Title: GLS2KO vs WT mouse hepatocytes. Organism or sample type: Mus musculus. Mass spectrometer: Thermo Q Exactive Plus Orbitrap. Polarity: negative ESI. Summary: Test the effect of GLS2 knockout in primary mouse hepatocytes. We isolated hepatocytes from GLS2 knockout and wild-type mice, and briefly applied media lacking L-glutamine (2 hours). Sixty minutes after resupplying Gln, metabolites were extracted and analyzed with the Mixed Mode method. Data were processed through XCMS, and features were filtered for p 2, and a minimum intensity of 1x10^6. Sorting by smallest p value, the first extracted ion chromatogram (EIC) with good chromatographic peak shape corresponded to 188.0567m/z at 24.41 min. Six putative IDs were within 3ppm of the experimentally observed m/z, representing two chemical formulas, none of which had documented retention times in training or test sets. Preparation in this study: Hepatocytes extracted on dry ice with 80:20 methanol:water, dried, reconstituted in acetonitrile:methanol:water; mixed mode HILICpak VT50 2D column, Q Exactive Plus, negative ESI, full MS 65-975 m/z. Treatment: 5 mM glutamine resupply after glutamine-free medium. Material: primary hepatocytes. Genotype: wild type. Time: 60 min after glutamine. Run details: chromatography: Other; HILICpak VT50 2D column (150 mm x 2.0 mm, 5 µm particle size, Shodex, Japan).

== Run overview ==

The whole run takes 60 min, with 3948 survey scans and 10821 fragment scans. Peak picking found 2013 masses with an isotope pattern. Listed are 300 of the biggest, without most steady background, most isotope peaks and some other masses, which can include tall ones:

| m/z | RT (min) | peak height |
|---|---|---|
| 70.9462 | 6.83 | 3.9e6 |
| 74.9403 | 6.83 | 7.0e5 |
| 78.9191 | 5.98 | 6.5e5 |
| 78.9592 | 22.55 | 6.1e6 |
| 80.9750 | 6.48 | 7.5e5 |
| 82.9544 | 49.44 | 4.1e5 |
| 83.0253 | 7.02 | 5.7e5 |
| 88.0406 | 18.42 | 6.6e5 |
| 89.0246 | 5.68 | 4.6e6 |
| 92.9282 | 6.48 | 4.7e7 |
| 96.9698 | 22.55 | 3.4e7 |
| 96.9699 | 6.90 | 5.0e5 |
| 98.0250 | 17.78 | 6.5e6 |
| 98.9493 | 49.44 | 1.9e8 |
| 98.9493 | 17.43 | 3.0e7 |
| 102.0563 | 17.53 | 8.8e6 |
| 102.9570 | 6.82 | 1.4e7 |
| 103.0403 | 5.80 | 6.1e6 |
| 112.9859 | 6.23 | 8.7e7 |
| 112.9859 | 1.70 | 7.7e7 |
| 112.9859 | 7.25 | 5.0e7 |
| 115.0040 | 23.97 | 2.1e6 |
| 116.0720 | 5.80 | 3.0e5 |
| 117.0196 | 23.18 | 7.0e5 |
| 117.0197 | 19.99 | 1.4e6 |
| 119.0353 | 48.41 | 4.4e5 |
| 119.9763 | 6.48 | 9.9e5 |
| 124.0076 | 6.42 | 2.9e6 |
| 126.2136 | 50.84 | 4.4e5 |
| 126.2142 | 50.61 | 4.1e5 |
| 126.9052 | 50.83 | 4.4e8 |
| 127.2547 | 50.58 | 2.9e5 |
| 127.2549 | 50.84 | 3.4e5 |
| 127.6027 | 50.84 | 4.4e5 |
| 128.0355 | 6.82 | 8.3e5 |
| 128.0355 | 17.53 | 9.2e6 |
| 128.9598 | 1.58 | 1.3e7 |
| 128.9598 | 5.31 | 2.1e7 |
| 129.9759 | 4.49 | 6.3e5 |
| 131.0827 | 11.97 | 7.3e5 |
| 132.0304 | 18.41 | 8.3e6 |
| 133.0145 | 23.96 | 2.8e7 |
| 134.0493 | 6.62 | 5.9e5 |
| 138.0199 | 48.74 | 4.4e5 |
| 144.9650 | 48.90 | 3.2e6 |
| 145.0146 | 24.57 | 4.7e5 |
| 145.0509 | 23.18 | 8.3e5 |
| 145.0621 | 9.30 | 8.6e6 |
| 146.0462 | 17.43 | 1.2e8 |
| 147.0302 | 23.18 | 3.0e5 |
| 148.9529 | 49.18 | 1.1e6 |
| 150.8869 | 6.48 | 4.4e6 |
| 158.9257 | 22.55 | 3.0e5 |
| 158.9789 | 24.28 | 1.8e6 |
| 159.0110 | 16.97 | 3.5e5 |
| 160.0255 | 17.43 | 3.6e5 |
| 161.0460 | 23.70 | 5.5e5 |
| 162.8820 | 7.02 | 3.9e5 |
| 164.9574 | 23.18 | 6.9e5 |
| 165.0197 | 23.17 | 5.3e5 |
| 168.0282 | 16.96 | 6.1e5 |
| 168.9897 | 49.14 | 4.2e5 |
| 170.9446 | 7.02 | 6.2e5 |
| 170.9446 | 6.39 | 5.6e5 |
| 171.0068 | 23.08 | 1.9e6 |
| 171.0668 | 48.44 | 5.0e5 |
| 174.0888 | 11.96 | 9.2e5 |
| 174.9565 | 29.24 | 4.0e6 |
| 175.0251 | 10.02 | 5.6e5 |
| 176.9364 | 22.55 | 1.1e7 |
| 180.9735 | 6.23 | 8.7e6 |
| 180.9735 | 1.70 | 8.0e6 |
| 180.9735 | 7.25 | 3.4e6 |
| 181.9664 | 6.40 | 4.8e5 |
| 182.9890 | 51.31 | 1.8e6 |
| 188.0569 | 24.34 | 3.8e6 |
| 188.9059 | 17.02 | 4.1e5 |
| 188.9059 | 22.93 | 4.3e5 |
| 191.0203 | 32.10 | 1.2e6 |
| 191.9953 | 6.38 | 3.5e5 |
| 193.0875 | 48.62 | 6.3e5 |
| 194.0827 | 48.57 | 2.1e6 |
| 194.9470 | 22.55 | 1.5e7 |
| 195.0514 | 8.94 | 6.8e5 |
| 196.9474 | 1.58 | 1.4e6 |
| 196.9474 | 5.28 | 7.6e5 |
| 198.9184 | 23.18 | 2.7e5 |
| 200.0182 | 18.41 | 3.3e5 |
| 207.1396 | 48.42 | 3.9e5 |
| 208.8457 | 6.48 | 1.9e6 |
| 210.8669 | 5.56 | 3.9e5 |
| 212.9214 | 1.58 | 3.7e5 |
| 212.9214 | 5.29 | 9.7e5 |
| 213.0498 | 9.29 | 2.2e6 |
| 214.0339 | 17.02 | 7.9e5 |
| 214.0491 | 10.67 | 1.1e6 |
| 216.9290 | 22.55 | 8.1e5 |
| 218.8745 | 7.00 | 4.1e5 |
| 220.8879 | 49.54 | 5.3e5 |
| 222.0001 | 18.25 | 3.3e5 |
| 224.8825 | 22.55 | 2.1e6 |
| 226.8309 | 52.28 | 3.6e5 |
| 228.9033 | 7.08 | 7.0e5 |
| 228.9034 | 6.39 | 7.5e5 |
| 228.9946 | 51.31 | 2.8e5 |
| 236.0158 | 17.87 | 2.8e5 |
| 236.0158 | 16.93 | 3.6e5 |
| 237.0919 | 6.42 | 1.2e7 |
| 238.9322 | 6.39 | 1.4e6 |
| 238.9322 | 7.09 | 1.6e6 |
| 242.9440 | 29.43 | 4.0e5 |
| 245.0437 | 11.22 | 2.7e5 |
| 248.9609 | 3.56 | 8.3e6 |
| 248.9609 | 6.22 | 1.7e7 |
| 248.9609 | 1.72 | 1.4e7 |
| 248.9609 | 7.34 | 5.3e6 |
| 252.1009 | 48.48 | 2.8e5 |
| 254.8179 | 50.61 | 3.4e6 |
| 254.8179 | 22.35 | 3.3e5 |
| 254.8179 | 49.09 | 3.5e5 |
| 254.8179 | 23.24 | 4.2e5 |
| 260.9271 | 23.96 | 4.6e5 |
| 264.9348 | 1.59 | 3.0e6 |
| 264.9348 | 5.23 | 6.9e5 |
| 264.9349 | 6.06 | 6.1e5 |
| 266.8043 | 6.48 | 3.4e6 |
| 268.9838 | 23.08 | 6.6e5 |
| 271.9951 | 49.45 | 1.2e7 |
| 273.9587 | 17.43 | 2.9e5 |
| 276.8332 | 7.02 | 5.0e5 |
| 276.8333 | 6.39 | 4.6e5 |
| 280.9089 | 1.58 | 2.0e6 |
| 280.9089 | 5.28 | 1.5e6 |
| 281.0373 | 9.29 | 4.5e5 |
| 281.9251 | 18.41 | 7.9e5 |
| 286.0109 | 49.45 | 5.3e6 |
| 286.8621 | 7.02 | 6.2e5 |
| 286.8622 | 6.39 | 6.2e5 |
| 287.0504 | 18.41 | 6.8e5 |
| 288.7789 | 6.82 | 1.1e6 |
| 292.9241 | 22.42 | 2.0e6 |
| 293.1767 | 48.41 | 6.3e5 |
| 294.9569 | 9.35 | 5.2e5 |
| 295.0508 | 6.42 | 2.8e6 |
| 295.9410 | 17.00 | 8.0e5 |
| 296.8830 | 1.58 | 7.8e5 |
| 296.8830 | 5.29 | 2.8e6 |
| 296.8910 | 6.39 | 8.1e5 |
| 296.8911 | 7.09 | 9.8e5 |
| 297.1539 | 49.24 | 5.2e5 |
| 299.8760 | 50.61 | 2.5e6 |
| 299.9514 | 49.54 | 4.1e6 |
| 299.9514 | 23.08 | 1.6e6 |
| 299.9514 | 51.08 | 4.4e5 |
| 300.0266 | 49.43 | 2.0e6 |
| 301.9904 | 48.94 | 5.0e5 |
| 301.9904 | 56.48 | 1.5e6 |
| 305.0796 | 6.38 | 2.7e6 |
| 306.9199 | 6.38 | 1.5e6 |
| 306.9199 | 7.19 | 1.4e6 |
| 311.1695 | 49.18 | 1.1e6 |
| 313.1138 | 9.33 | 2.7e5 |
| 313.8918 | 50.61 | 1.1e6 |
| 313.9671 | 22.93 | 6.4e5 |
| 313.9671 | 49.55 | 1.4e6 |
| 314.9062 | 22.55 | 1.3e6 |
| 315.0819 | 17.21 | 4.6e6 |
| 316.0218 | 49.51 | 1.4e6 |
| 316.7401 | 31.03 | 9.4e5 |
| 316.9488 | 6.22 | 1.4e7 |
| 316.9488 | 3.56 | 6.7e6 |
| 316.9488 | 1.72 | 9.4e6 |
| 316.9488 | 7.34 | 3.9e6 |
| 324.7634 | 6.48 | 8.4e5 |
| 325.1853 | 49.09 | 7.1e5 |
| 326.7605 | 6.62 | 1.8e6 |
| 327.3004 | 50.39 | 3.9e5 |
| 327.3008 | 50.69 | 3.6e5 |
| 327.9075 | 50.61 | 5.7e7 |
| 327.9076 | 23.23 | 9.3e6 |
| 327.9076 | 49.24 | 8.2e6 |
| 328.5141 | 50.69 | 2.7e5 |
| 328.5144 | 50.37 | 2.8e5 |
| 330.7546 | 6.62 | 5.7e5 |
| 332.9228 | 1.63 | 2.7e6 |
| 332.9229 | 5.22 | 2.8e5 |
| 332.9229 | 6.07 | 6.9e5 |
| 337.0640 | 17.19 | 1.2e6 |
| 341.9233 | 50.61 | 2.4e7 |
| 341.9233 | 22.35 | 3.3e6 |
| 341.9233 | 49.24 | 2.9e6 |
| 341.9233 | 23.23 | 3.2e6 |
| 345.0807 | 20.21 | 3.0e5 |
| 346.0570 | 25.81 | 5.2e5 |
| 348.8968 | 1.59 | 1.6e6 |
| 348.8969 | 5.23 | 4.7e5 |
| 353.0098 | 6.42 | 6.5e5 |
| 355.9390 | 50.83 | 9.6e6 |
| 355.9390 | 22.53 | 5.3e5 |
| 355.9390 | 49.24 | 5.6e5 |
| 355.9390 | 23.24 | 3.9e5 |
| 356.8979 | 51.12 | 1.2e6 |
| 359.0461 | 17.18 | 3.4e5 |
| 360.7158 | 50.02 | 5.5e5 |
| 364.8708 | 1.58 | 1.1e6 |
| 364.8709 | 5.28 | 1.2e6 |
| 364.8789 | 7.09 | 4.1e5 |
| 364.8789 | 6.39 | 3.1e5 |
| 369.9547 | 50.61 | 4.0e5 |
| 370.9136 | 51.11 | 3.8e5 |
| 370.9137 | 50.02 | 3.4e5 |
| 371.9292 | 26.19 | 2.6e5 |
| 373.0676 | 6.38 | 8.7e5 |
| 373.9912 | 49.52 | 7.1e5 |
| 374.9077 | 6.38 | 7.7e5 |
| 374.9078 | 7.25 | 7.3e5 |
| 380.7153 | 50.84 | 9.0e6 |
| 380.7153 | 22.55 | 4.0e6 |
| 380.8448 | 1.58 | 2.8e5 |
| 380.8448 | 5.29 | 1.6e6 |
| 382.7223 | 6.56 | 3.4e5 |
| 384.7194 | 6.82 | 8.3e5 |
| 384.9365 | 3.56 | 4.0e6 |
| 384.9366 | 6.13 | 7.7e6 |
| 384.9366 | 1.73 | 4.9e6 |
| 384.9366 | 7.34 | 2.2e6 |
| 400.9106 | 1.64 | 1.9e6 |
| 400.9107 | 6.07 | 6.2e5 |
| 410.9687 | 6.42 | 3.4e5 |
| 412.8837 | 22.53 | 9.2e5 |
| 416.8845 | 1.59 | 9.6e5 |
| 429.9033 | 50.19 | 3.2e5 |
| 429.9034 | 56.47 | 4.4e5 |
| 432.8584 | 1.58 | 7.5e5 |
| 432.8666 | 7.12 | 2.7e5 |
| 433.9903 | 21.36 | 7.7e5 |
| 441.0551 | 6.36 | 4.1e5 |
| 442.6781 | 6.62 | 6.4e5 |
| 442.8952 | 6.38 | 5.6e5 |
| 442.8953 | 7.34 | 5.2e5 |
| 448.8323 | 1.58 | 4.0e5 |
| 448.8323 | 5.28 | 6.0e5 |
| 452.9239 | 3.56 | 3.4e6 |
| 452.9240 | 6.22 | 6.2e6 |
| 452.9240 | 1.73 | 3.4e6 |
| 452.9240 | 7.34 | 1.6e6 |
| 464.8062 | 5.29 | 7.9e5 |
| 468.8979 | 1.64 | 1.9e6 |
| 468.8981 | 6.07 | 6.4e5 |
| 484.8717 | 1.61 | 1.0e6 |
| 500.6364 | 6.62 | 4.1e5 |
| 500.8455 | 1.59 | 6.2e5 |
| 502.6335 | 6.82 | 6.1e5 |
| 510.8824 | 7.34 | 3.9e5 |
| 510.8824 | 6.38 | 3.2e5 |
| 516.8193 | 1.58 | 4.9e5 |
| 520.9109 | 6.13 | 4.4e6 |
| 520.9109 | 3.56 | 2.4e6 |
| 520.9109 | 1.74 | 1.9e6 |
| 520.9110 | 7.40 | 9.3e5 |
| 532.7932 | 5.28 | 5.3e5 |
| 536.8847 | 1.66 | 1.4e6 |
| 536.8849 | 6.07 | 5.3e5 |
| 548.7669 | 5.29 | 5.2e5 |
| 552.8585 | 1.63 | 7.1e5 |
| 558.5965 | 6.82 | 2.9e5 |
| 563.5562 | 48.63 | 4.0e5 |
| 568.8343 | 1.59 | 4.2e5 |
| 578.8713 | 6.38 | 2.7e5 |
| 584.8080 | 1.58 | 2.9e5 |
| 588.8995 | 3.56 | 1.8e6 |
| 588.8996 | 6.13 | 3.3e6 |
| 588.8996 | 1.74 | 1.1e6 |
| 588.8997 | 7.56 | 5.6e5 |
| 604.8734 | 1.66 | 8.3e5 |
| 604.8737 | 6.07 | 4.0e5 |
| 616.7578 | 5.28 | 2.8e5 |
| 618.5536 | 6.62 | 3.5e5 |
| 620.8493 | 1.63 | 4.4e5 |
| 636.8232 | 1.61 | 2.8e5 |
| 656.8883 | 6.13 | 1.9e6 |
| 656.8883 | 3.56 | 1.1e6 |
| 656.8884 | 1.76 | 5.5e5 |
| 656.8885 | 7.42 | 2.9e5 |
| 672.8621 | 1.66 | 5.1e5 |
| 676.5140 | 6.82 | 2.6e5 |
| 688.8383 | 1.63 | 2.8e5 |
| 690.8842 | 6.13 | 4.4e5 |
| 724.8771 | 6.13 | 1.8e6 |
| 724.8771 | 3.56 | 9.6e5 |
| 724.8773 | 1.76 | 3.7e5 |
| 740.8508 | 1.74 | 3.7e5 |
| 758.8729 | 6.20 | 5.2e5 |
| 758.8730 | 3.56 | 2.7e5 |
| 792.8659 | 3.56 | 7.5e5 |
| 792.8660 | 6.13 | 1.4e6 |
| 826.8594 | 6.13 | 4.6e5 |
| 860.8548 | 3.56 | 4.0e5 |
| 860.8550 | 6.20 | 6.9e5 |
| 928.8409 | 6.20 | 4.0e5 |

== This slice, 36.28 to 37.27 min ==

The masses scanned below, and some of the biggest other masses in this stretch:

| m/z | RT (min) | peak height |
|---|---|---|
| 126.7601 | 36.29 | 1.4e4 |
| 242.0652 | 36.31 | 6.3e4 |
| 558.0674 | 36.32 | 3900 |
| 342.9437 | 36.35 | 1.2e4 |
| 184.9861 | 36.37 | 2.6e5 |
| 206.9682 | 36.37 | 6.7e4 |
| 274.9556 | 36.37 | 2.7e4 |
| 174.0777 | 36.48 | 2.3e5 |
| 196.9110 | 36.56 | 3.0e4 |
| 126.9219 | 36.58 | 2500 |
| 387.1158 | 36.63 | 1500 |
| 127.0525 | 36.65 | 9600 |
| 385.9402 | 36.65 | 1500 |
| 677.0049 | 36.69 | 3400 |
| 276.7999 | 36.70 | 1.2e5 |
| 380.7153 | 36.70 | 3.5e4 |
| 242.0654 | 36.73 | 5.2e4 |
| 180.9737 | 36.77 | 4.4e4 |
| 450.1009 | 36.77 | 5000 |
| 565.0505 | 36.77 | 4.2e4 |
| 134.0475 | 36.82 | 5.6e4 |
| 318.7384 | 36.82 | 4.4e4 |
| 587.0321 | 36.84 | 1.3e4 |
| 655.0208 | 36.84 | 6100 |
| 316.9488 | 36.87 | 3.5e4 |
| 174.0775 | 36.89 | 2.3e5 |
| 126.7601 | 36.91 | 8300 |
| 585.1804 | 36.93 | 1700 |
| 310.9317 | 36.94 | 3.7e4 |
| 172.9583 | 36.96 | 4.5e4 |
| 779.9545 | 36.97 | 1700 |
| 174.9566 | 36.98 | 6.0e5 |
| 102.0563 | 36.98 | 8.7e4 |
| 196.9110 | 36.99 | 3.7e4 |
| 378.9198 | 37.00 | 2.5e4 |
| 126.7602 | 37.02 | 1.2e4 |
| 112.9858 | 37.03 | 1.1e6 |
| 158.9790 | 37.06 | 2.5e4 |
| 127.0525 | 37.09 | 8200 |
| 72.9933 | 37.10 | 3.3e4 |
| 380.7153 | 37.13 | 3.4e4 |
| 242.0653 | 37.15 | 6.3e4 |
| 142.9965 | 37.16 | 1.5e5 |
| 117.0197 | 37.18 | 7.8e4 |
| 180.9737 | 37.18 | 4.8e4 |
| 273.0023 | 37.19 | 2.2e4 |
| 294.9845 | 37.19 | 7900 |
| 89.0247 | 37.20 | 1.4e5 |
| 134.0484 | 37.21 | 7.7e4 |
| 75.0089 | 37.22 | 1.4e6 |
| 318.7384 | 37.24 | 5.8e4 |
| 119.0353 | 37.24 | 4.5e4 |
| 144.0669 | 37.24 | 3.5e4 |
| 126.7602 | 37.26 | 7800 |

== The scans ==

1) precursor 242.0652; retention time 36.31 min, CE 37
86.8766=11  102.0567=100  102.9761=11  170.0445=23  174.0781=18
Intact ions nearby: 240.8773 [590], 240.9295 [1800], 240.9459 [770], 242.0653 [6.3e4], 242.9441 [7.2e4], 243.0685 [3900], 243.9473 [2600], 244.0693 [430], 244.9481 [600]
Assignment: Ion C8H13NNaO6-, likely [M-H+HCOONa]- of C7H13NO4; structure open. Likely class: Carboxylic acids and derivatives. Another ion of the same compound would help confirm this.
Assigned peaks:
  174.0781 = C7H12NO4- loss of CHNaO2
  170.0445 = C5H9NNaO4- loss of C3H4O2
  102.0567 = C4H8NO2-

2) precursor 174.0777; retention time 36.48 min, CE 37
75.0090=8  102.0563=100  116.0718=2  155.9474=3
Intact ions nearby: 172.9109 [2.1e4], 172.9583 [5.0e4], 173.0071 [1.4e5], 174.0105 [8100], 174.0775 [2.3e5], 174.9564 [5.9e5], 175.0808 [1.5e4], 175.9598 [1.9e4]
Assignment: Ion C7H12NO4-, likely [M-H]- of C7H13NO4; structure open. Likely class: Carboxylic acids and derivatives.
Assigned peaks:
  102.0563 = C4H8NO2- loss of C3H4O2
  75.0090 = C2H3O3- loss of C5H9NO

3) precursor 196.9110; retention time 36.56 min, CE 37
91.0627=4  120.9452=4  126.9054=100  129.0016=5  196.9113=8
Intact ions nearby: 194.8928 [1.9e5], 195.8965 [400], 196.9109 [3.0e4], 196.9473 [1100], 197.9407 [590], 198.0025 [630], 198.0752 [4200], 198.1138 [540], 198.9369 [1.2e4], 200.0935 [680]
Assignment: Reads as inorganic or metal-containing ion.

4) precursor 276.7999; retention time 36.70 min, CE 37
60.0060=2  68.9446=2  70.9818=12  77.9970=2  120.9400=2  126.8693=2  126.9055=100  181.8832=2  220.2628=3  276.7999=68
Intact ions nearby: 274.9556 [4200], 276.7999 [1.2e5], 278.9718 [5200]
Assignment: Reads as inorganic or metal-containing ion.

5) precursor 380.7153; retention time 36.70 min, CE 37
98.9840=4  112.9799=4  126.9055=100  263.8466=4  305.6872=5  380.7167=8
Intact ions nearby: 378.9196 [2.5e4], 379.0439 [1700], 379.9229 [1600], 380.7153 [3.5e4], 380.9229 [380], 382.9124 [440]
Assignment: Reads as inorganic or metal-containing ion.

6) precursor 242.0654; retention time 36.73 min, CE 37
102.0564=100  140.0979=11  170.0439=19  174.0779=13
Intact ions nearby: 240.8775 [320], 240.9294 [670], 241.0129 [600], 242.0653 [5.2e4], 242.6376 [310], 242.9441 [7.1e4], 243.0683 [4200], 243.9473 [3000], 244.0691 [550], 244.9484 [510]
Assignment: Ion C8H13NNaO6-, likely [M-H+HCOONa]- of C7H13NO4; structure open. Another ion of the same compound would help confirm this.
Assigned peaks:
  174.0779 = C7H12NO4- loss of CHNaO2
  170.0439 = C5H9NNaO4- loss of C3H4O2
  102.0564 = C4H8NO2-

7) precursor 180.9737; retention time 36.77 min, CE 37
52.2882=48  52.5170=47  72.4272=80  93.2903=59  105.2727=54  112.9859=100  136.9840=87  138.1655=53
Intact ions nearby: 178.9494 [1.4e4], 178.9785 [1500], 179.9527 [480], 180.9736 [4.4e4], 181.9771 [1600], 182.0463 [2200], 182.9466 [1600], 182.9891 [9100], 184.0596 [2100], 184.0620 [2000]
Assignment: Ion formula probably C3HF3NaO4-. Another ion of the same compound would help confirm this. Much of the strong signal is not assigned to this ion.

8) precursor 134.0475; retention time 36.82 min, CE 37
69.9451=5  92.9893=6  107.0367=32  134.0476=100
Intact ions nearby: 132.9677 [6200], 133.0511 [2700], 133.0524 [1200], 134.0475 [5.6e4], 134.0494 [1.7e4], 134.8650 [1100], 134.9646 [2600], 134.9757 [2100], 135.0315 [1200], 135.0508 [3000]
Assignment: Ion C5H4N5-, likely [M-H]- of C5H5N5; structure open.
Assigned peaks:
  134.0476 = precursor
  107.0367 = C4H3N4- loss of HCN
Candidates for C5H5N5 [M-H]-, with the chance of each:
  Adenine, Nc1nc[nH]c2ncnc1-2: 0.48
  something else: 0.52

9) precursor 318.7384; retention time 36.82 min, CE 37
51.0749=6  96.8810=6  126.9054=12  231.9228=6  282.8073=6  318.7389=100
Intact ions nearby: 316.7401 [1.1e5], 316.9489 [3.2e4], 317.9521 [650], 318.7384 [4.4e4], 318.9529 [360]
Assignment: Reads as inorganic or metal-containing ion.

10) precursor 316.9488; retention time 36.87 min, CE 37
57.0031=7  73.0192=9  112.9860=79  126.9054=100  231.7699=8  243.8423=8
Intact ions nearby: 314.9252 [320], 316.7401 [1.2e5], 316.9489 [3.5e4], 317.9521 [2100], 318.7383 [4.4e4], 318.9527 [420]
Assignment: Reads as inorganic or metal-containing ion. The spectrum may be mixed.

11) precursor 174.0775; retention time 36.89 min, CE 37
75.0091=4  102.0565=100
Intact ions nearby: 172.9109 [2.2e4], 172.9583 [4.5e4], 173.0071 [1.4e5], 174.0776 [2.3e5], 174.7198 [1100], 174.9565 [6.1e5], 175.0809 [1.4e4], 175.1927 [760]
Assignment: Ion C7H12NO4-, likely [M-H]- of C7H13NO4; structure open.
Assigned peaks:
  102.0565 = C4H8NO2- loss of C3H4O2

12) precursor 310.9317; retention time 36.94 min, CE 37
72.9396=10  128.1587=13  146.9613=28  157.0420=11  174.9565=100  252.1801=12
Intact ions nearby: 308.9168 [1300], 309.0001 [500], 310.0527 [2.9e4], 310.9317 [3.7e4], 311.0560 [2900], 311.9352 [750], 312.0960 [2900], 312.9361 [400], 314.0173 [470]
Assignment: Reads as inorganic or metal-containing ion.

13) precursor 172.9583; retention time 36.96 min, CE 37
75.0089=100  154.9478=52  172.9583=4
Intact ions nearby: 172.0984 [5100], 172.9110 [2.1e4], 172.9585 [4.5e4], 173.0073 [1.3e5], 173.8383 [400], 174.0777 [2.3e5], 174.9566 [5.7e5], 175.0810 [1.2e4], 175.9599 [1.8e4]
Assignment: Losses from the precursor: H2O to 154.9478. The spectrum may be mixed.

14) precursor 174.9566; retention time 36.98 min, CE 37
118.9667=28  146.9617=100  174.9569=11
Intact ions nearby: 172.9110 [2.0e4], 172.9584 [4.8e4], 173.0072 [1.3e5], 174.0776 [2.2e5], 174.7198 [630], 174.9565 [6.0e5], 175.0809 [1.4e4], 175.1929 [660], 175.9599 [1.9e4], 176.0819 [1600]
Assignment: Reads as inorganic or metal-containing ion.

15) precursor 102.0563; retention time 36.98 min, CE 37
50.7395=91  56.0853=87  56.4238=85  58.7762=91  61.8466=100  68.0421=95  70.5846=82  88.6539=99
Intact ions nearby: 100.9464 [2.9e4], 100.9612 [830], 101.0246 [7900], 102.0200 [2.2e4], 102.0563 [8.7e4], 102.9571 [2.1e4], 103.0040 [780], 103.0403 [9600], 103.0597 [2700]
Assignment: Ion formula probably C4H8NO2-. May be an in-source fragment. Much of the strong signal is not assigned to this ion.

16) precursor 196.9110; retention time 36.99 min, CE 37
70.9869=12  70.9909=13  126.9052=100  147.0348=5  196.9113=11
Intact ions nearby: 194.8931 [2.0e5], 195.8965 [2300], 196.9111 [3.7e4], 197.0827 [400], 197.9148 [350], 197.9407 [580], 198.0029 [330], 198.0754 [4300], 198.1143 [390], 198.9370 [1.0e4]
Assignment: Reads as inorganic or metal-containing ion.

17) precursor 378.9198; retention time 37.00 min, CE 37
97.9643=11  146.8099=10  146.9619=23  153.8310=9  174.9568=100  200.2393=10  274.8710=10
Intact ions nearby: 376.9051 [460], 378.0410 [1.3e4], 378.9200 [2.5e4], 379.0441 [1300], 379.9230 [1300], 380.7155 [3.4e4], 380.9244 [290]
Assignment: Reads as inorganic or metal-containing ion. A better scan would help confirm this.

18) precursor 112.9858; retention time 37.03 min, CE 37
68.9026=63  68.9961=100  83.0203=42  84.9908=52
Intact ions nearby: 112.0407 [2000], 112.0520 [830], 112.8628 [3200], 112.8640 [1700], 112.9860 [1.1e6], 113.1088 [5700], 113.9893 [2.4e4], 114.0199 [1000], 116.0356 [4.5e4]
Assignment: Ion C2F3O2-, likely [M-H]- of C2HF3O2; structure open. Likely class: Carboxylic acids and derivatives.
Assigned peaks:
  84.9908 = CF3O- loss of CO
  68.9961 = CF3- loss of CO2
Candidates for C2HF3O2 [M-H]-, with the chance of each:
  Trifluoroacetic acid, O=C(O)C(F)(F)F: 0.41
  2,2-difluoro-2-hydroxyacetyl fluoride, O=C(F)C(O)(F)F: 0.16
  fluoro 2,2-difluoroacetate, O=C(OF)C(F)F: 0.04
  something else: 0.39

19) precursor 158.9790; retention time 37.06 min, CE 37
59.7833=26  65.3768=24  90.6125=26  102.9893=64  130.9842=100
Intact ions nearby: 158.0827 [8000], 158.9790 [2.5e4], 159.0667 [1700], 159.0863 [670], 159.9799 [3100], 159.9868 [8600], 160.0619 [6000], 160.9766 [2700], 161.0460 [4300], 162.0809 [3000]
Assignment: Reads as magnesium adduct ion (MgC3H3O6-).

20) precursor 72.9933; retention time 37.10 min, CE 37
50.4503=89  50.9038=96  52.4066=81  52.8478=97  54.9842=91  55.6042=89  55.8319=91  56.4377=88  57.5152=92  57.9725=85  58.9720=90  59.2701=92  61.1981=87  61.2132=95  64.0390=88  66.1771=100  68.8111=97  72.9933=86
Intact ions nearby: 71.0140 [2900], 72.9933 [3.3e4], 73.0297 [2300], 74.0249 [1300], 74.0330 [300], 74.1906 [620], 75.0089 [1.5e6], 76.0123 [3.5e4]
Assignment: Ion C2HO3-, likely [M-H]- of C2H2O3; structure open. Much of the strong signal is not assigned to this ion.

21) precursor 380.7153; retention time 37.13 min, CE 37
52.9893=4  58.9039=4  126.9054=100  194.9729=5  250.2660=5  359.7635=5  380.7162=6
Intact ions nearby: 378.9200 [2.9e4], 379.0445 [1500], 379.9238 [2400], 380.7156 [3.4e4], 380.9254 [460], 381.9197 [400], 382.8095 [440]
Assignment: Reads as inorganic or metal-containing ion.

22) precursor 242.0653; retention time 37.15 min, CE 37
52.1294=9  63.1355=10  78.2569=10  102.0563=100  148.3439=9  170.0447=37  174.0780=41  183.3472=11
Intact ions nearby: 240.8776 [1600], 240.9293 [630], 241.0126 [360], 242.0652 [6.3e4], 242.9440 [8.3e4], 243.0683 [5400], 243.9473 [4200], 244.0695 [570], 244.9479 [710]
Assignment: Ion C8H13NNaO6-, likely [M-H+HCOONa]- of C7H13NO4; structure open. Another ion of the same compound would help confirm this.
Assigned peaks:
  174.0780 = C7H12NO4- loss of CHNaO2
  170.0447 = C5H9NNaO4- loss of C3H4O2
  102.0563 = C4H8NO2-

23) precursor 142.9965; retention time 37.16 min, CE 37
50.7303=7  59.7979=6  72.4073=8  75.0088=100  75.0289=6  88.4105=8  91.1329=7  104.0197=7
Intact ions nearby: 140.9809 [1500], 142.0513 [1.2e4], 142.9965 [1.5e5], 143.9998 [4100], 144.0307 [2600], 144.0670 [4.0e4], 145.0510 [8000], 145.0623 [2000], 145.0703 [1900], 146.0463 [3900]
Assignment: Ion formula probably C3H4NaO5-. Another ion of the same compound would help confirm this.
Assigned peaks:
  75.0088 = C2H3O3- loss of CHNaO2

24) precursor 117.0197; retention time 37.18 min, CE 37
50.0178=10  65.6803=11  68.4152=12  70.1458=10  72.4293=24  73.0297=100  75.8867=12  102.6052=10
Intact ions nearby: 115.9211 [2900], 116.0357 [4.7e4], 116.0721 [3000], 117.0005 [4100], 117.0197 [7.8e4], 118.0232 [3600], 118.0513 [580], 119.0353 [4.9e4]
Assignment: Ion C4H5O4-, likely [M-H]- of C4H6O4; structure open.
Assigned peaks:
  73.0297 = C3H5O2- loss of CO2
Candidates for C4H6O4 [M-H]-, with the chance of each:
  Succinic acid, O=C(O)CCC(=O)O: 0.41
  Methylmalonic acid, CC(C(=O)O)C(=O)O: 0.06
  something else: 0.53

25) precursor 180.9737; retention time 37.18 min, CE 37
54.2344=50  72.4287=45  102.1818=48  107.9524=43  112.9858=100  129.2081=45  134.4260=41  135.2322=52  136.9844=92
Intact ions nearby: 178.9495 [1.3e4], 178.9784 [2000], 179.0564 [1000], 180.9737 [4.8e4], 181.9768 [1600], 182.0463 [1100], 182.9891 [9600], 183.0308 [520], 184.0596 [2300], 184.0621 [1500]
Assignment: Ion formula probably C3HF3NaO4-. Another ion of the same compound would help confirm this. Much of the strong signal is not assigned to this ion.

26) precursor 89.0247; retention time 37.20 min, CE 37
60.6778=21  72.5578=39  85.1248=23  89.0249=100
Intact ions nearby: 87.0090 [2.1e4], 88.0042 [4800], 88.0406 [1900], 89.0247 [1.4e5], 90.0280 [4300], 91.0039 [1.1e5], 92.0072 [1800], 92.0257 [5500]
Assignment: The ion is C3H5O3-. A better scan would help confirm this.

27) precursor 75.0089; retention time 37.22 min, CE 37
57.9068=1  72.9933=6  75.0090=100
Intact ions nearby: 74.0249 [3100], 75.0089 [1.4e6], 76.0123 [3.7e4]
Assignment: Ion formula probably C2H3O3-.

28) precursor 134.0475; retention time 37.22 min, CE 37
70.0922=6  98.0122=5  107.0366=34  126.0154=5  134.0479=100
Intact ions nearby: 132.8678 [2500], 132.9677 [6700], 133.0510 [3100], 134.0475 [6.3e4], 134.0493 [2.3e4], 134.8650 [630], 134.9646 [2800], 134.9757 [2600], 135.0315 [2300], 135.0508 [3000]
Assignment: Ion C5H4N5-, likely [M-H]- of C5H5N5; structure open.
Assigned peaks:
  134.0479 = precursor
  107.0366 = C4H3N4- loss of HCN
Candidates for C5H5N5 [M-H]-, with the chance of each:
  Adenine, Nc1nc[nH]c2ncnc1-2: 0.48
  1H-Pyrazolo[3,4-d]pyrimidin-4-amine, Nc1ncnc2[nH]ncc12: 0.03
  something else: 0.49

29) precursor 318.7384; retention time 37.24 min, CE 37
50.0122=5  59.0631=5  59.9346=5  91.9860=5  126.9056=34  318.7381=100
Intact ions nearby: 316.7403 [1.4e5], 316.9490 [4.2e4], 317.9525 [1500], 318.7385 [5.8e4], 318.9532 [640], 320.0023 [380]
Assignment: Reads as inorganic or metal-containing ion.

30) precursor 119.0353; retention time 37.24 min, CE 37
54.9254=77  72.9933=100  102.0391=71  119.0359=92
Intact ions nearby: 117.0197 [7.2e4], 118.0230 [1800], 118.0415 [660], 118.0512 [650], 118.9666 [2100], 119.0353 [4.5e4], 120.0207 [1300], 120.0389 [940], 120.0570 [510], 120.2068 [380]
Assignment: The ion is C4H7O4-.

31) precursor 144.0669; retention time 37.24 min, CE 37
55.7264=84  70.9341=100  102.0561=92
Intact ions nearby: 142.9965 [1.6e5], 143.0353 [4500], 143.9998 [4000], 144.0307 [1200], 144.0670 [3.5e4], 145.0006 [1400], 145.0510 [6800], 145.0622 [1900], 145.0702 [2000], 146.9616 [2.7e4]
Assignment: The ion is C6H10NO3-. A better scan would help confirm this. Much of the strong signal is not assigned to this ion.

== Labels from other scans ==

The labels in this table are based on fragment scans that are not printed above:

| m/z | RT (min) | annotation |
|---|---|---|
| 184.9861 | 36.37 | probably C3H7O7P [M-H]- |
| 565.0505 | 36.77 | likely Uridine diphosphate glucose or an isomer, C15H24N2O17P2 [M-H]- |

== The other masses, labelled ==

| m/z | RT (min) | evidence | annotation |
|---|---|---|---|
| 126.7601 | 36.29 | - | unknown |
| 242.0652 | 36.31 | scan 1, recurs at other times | probably C7H13NO4 [M-H+HCOONa]- (perhaps background, or a peak's tail) |
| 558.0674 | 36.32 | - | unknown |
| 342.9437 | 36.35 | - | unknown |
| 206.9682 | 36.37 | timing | probably [M+Na-2H]- of the molecule that gives 184.9861 (C3H7O7P) |
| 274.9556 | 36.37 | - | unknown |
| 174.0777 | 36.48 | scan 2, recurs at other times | probably C7H13NO4 [M-H]- (perhaps background, or a peak's tail) |
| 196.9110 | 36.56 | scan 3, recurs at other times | probably an inorganic or metal-containing ion (perhaps background, or a peak's tail) |
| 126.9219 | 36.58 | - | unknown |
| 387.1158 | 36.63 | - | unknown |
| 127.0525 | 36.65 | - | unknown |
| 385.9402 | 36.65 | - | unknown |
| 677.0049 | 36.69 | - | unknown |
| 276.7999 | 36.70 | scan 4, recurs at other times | probably an inorganic or metal-containing ion (perhaps background, or a peak's tail) |
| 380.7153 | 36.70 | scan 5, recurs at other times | probably an inorganic or metal-containing ion (perhaps background, or a peak's tail) |
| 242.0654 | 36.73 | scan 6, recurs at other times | probably C7H13NO4 [M-H+HCOONa]- (perhaps background, or a peak's tail) |
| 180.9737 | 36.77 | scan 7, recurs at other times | tentatively C3HF3NaO4- (the spectrum may be mixed) (perhaps background, or a peak's tail) |
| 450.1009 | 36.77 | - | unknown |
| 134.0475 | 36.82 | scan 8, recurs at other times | probably C5H5N5 [M-H]- (perhaps background, or a peak's tail) |
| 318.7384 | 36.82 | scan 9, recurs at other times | probably an inorganic or metal-containing ion (perhaps background, or a peak's tail) |
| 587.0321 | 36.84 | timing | probably [M+Na-2H]- of the molecule that gives 565.0505 (likely Uridine diphosphate glucose or an isomer) |
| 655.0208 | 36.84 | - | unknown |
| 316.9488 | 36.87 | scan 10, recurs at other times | probably an inorganic or metal-containing ion (perhaps background, or a peak's tail) |
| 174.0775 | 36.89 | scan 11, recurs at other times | probably C7H13NO4 [M-H]- (perhaps background, or a peak's tail) |
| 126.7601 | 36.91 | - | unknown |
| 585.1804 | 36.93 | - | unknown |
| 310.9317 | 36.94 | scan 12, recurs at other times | probably an inorganic or metal-containing ion (perhaps background, or a peak's tail) |
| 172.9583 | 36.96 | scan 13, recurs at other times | unknown (perhaps background, or a peak's tail) |
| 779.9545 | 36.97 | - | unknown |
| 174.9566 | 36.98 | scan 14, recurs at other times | probably an inorganic or metal-containing ion (perhaps background, or a peak's tail) |
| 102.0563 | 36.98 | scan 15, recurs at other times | tentatively C4H8NO2- (the spectrum may be mixed) (perhaps background, or a peak's tail) |
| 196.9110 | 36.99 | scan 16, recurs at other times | probably an inorganic or metal-containing ion (perhaps background, or a peak's tail) |
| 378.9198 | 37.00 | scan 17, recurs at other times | probably an inorganic or metal-containing ion (perhaps background, or a peak's tail) |
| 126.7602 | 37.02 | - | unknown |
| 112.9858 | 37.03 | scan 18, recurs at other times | probably C2HF3O2 [M-H]- (perhaps background, or a peak's tail) |
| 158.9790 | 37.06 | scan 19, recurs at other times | probably a magnesium adduct ion (perhaps background, or a peak's tail) |
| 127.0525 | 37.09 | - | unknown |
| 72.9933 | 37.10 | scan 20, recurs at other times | probably C2H2O3 [M-H]- (the spectrum may be mixed) (perhaps background, or a peak's tail) |
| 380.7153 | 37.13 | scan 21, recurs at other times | probably an inorganic or metal-containing ion (perhaps background, or a peak's tail) |
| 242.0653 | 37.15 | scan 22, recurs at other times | probably C7H13NO4 [M-H+HCOONa]- (perhaps background, or a peak's tail) |
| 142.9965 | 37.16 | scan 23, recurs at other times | tentatively C3H4NaO5- (perhaps background, or a peak's tail) |
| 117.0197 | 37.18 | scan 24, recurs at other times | probably C4H6O4 [M-H]- (perhaps background, or a peak's tail) |
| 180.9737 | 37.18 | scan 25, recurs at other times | tentatively C3HF3NaO4- (the spectrum may be mixed) (perhaps background, or a peak's tail) |
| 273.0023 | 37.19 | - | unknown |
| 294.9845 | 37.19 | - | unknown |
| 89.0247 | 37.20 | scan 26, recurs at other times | probably C3H5O3- (perhaps background, or a peak's tail) |
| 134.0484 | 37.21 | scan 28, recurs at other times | probably C5H5N5 [M-H]- (perhaps background, or a peak's tail) |
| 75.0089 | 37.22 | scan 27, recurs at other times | tentatively C2H3O3- (perhaps background, or a peak's tail) |
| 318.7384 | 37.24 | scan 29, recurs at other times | probably an inorganic or metal-containing ion (perhaps background, or a peak's tail) |
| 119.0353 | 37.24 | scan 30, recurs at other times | probably C4H7O4- (perhaps background, or a peak's tail) |
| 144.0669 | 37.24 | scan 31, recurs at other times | probably C6H10NO3- (the spectrum may be mixed) (perhaps background, or a peak's tail) |
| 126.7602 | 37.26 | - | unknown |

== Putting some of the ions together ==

- At 36.37 min, 2 masses probably come from one molecule, C3H7O7P: 184.9861 [M-H]- and 206.9682 [M+Na-2H]-.
- At 36.77 min, 2 masses probably come from one molecule, likely Uridine diphosphate glucose or an isomer (C15H24N2O17P2): 565.0505 [M-H]- and 587.0321 [M+Na-2H]-.